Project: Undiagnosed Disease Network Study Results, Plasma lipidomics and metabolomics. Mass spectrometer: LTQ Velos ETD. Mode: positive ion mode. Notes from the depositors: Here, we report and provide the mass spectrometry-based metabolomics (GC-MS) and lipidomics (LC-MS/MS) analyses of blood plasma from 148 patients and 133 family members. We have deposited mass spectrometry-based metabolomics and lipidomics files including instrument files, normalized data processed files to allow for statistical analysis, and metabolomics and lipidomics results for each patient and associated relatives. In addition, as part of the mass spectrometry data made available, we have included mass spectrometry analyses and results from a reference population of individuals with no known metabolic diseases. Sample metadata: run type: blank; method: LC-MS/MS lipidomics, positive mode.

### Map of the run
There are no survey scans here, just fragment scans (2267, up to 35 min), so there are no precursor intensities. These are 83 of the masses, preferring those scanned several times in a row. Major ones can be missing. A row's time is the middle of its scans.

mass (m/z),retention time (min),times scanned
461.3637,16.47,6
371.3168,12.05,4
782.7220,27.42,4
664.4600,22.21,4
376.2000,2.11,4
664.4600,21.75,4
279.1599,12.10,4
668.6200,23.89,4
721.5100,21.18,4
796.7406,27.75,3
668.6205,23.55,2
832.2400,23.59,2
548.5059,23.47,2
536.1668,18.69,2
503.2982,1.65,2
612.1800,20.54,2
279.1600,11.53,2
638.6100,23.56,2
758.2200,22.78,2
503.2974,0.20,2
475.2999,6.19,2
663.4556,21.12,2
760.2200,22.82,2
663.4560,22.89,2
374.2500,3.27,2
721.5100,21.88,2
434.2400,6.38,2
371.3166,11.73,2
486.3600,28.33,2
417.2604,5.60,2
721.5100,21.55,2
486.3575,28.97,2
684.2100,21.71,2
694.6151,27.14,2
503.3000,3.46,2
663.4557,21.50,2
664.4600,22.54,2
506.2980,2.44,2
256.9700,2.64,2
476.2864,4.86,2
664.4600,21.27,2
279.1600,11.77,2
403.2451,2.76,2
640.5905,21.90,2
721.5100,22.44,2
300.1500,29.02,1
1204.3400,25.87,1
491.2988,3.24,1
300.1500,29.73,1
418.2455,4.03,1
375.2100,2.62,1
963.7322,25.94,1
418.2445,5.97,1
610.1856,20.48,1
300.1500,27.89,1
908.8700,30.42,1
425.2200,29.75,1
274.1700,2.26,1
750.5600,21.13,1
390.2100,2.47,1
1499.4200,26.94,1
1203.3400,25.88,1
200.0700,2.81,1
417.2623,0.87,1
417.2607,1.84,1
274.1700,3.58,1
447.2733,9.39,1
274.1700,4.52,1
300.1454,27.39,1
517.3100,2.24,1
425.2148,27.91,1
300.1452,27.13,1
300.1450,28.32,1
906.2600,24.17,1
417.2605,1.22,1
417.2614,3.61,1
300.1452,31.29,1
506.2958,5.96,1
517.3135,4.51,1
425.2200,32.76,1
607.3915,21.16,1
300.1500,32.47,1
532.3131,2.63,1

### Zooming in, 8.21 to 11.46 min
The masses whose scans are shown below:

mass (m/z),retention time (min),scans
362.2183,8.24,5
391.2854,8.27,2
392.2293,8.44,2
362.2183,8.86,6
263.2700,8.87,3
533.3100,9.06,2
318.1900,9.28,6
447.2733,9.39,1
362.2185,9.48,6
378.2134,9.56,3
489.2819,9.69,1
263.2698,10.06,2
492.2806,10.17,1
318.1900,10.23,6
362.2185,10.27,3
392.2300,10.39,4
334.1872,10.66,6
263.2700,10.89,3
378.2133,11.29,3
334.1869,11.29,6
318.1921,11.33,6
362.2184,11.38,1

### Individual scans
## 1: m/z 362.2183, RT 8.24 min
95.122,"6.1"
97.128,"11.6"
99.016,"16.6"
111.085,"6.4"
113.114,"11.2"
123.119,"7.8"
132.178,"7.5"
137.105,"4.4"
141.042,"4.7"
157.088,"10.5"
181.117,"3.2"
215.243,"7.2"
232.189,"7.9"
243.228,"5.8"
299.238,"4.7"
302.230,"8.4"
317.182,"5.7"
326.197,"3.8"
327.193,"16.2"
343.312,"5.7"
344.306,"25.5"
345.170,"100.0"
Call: Ion formula C17H32NO7+; adduct and structure open. This scan alone may not settle the call. Some main peaks are unassigned, so the spectrum may be mixed.

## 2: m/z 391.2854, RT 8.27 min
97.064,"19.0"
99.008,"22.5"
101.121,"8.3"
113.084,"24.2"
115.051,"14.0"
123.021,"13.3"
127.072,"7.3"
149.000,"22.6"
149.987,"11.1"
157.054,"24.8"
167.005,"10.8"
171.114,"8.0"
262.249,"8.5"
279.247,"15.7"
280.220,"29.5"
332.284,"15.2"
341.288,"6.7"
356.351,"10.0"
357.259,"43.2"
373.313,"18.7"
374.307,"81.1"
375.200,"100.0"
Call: Best ion formula, uncertain: C24H39O4+. Some main peaks are unassigned, so the spectrum may be mixed.

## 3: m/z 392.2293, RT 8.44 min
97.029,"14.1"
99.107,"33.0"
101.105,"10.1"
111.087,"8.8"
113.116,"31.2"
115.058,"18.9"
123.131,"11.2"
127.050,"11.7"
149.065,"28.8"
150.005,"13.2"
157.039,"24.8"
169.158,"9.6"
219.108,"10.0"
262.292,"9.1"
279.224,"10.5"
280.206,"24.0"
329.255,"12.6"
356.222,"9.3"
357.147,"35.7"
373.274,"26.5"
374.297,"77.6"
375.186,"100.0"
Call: Low-mass fragments fit 127.050 C5H7N2O2+, 97.029 C5H5O2+.

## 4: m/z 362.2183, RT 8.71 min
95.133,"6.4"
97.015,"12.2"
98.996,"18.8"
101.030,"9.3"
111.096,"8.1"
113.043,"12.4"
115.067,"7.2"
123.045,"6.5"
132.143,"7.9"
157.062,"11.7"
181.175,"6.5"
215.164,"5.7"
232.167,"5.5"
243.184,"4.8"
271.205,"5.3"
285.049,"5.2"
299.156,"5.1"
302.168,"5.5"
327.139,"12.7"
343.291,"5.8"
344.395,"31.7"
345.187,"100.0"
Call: Ion formula C17H32NO7+; adduct and structure open. This scan alone may not settle the call.

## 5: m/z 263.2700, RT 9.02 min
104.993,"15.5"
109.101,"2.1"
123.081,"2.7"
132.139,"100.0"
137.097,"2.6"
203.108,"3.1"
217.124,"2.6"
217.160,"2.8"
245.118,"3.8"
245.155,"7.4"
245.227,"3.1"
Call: Best ion formula, uncertain: C14H35N2O2+.
Fragment ions:
- 132.139: C7H18NO+

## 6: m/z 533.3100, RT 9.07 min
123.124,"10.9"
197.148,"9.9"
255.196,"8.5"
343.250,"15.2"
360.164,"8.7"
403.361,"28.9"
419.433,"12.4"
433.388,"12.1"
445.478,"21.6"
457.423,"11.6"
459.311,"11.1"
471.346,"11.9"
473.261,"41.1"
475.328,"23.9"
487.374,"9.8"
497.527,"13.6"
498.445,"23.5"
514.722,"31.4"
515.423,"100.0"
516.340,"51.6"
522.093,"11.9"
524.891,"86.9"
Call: Best ion formula, uncertain: C30H45O8+. This scan alone may not settle the call. Some main peaks are unassigned, so the spectrum may be mixed.

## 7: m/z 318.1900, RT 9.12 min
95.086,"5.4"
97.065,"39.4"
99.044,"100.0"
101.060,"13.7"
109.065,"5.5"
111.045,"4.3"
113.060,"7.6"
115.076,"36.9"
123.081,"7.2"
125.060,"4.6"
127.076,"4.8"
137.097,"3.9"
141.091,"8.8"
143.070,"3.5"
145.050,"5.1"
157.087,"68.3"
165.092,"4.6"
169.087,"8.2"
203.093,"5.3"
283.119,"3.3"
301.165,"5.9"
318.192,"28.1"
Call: Ion C15H28NO6+, likely [M+NH4]+ of C15H24O6; structure open.
Fragment ions:
- 318.192: C15H28NO6+ (precursor)
- 301.165: C15H25O6+ (loss of NH3)
- 203.093: C9H15O5+
- 169.087: C9H13O3+
- 165.092: C10H13O2+
- 157.087: C8H13O3+
- 145.050: C6H9O4+
- 141.091: C8H13O2+
- 127.076: C7H11O2+
- 125.060: C7H9O2+
- 123.081: C8H11O+
- 115.076: C6H11O2+
- 113.060: C6H9O2+
- 111.045: C6H7O2+
- 109.065: C7H9O+
- 101.060: C5H9O2+
- 99.044: C5H7O2+
- 97.065: C6H9O+
- 95.086: C7H11+

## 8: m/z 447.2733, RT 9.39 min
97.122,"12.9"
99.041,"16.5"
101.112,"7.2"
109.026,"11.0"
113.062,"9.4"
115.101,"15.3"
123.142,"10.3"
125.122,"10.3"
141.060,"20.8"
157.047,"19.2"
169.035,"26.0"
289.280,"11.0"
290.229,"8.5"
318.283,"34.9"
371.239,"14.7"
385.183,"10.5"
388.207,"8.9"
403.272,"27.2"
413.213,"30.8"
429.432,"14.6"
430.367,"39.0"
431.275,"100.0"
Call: Best ion formula, uncertain: C24H40NaO6+. Some main peaks are unassigned, so the spectrum may be mixed.

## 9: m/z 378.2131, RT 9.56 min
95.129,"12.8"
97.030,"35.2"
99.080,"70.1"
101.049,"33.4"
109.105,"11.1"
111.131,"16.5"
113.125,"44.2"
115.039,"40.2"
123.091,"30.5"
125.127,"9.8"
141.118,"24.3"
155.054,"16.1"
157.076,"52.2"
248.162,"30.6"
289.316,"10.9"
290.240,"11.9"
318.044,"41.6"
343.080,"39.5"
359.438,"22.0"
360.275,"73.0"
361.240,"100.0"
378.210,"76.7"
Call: Low-mass fragments fit 157.076 C10H9N2+, 115.039 C5H7O3+.

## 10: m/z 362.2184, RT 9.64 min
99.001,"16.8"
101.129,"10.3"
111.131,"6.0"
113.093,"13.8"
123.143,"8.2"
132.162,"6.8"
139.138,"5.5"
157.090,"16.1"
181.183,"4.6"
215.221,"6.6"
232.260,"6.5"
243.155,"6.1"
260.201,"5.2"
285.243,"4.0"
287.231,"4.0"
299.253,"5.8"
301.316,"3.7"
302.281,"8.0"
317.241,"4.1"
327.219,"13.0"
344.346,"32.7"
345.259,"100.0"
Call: Ion formula C17H32NO7+; adduct and structure open. This scan alone may not settle the call.

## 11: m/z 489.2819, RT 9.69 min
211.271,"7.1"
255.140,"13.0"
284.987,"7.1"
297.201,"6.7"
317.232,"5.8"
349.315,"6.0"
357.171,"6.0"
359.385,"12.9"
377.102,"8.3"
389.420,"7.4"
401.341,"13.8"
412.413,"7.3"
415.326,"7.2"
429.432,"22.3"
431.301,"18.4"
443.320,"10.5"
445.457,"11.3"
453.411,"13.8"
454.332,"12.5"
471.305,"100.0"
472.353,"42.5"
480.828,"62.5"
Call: Best ion formula, uncertain: C26H42NaO7+. This scan alone may not settle the call. Some main peaks are unassigned, so the spectrum may be mixed.

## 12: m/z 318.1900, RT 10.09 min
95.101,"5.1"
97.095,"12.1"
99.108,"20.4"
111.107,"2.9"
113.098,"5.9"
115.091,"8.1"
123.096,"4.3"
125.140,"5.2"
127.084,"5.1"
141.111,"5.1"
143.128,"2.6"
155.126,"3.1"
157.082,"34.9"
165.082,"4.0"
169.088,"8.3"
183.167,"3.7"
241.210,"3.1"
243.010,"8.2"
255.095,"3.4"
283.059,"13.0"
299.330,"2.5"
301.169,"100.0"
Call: Ion formula C15H28NO6+; adduct and structure open. This scan alone may not settle the call. Some main peaks are unassigned, so the spectrum may be mixed.

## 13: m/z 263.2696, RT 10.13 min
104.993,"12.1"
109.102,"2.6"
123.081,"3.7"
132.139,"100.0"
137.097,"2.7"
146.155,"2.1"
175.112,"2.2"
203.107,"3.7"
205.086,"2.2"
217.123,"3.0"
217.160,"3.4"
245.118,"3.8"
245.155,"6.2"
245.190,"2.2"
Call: Best ion formula, uncertain: C14H35N2O2+.
Fragment ions:
- 132.139: C7H18NO+

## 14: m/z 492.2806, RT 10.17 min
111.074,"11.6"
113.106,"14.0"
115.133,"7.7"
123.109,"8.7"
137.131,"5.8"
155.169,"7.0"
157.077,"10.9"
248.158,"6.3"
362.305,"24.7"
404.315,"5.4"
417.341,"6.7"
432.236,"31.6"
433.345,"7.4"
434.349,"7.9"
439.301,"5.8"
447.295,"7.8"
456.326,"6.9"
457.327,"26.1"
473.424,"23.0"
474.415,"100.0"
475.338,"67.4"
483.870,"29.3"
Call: Best ion formula, uncertain: C23H42NO10+. This scan alone may not settle the call.

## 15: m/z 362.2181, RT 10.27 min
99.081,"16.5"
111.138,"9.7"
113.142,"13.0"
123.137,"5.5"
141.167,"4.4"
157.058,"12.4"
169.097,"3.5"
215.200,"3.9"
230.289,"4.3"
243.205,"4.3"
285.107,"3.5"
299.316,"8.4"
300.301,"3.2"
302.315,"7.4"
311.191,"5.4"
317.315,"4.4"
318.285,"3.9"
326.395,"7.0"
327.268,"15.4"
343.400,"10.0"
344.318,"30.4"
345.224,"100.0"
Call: Ion formula C17H32NO7+; adduct and structure open. This scan alone may not settle the call.

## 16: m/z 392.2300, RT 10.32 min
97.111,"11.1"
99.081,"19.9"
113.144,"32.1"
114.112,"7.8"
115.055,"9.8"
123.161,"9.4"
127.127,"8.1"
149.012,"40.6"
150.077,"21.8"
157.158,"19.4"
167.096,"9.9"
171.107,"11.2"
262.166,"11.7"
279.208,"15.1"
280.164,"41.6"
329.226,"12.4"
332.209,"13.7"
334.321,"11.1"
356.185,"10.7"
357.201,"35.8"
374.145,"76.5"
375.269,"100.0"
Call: Best ion formula, uncertain: C18H34NO8+. This scan alone may not settle the call.

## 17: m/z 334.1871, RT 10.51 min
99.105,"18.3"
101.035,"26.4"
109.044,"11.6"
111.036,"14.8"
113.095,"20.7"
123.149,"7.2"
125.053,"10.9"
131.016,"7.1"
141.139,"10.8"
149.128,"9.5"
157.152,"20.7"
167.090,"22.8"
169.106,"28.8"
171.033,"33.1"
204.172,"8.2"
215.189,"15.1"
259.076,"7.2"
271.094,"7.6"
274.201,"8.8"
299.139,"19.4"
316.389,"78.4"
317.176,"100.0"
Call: Low-mass fragments fit 149.128 C6H17N2O2+, 141.139 C8H17N2+.

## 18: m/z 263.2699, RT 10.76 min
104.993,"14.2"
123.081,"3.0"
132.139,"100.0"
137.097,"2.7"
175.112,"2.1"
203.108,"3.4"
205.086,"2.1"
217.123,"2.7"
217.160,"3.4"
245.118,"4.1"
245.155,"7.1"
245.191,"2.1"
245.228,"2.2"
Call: Best ion formula, uncertain: C14H35N2O2+.
Fragment ions:
- 132.139: C7H18NO+

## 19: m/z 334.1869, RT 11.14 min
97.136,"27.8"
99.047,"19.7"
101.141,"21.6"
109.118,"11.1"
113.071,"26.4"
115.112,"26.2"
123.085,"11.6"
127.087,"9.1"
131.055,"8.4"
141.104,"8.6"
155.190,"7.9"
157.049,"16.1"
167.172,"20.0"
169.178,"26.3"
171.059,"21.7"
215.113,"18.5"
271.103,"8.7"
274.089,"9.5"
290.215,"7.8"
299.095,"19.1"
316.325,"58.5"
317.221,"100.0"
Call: Low-mass fragments fit 115.112 C7H15O+, 113.071 C5H9N2O+.

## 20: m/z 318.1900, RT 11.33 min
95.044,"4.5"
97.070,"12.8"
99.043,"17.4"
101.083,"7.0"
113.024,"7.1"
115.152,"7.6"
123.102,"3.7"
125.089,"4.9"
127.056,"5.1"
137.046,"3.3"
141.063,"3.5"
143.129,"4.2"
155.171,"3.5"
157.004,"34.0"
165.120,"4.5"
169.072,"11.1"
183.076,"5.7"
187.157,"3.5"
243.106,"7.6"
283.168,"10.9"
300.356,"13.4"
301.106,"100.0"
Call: Ion formula C15H28NO6+; adduct and structure open. This scan alone may not settle the call. Some main peaks are unassigned, so the spectrum may be mixed.

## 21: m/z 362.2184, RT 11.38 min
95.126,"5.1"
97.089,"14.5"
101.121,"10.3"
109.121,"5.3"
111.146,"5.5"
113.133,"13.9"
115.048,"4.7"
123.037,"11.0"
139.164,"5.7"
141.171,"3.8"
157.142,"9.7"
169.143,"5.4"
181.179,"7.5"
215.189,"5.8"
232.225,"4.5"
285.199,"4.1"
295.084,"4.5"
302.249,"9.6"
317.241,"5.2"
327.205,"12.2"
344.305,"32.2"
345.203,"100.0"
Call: Ion formula C17H32NO7+; adduct and structure open. This scan alone may not settle the call.

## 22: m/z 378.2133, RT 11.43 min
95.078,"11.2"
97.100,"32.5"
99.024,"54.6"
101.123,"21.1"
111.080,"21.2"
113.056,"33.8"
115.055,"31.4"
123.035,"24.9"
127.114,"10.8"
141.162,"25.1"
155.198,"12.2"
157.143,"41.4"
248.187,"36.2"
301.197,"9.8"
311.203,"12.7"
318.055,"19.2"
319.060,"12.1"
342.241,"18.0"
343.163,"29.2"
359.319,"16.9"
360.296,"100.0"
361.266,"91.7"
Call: Low-mass fragments fit 115.055 C9H7+.

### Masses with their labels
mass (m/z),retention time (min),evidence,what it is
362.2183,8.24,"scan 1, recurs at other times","probably C17H32NO7+ (the spectrum may be mixed) (perhaps background, or a peak's tail)"
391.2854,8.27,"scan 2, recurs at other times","tentatively C24H39O4+ (the spectrum may be mixed) (perhaps background, or a peak's tail)"
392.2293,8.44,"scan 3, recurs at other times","unknown (perhaps background, or a peak's tail)"
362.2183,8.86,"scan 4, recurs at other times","probably C17H32NO7+ (perhaps background, or a peak's tail)"
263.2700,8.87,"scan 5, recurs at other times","tentatively C14H35N2O2+ (perhaps background, or a peak's tail)"
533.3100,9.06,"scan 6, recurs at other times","tentatively C30H45O8+ (the spectrum may be mixed) (perhaps background, or a peak's tail)"
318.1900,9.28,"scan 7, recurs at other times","probably C15H24O6 [M+NH4]+ (perhaps background, or a peak's tail)"
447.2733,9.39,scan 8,tentatively C24H40NaO6+ (the spectrum may be mixed)
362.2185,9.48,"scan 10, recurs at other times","probably C17H32NO7+ (perhaps background, or a peak's tail)"
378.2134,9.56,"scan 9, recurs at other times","unknown (perhaps background, or a peak's tail)"
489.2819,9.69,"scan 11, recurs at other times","tentatively C26H42NaO7+ (the spectrum may be mixed) (perhaps background, or a peak's tail)"
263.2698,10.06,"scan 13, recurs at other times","tentatively C14H35N2O2+ (perhaps background, or a peak's tail)"
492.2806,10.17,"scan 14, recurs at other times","tentatively C23H42NO10+ (perhaps background, or a peak's tail)"
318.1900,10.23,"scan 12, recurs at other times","probably C15H28NO6+ (the spectrum may be mixed) (perhaps background, or a peak's tail)"
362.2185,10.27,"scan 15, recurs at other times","probably C17H32NO7+ (perhaps background, or a peak's tail)"
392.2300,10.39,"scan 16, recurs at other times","tentatively C18H34NO8+ (perhaps background, or a peak's tail)"
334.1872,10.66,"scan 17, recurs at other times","unknown (perhaps background, or a peak's tail)"
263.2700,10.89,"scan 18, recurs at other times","tentatively C14H35N2O2+ (perhaps background, or a peak's tail)"
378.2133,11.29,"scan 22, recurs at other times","unknown (perhaps background, or a peak's tail)"
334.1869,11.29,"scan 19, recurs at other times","unknown (perhaps background, or a peak's tail)"
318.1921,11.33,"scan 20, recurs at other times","probably C15H28NO6+ (the spectrum may be mixed) (perhaps background, or a peak's tail)"
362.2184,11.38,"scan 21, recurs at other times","probably C17H32NO7+ (perhaps background, or a peak's tail)"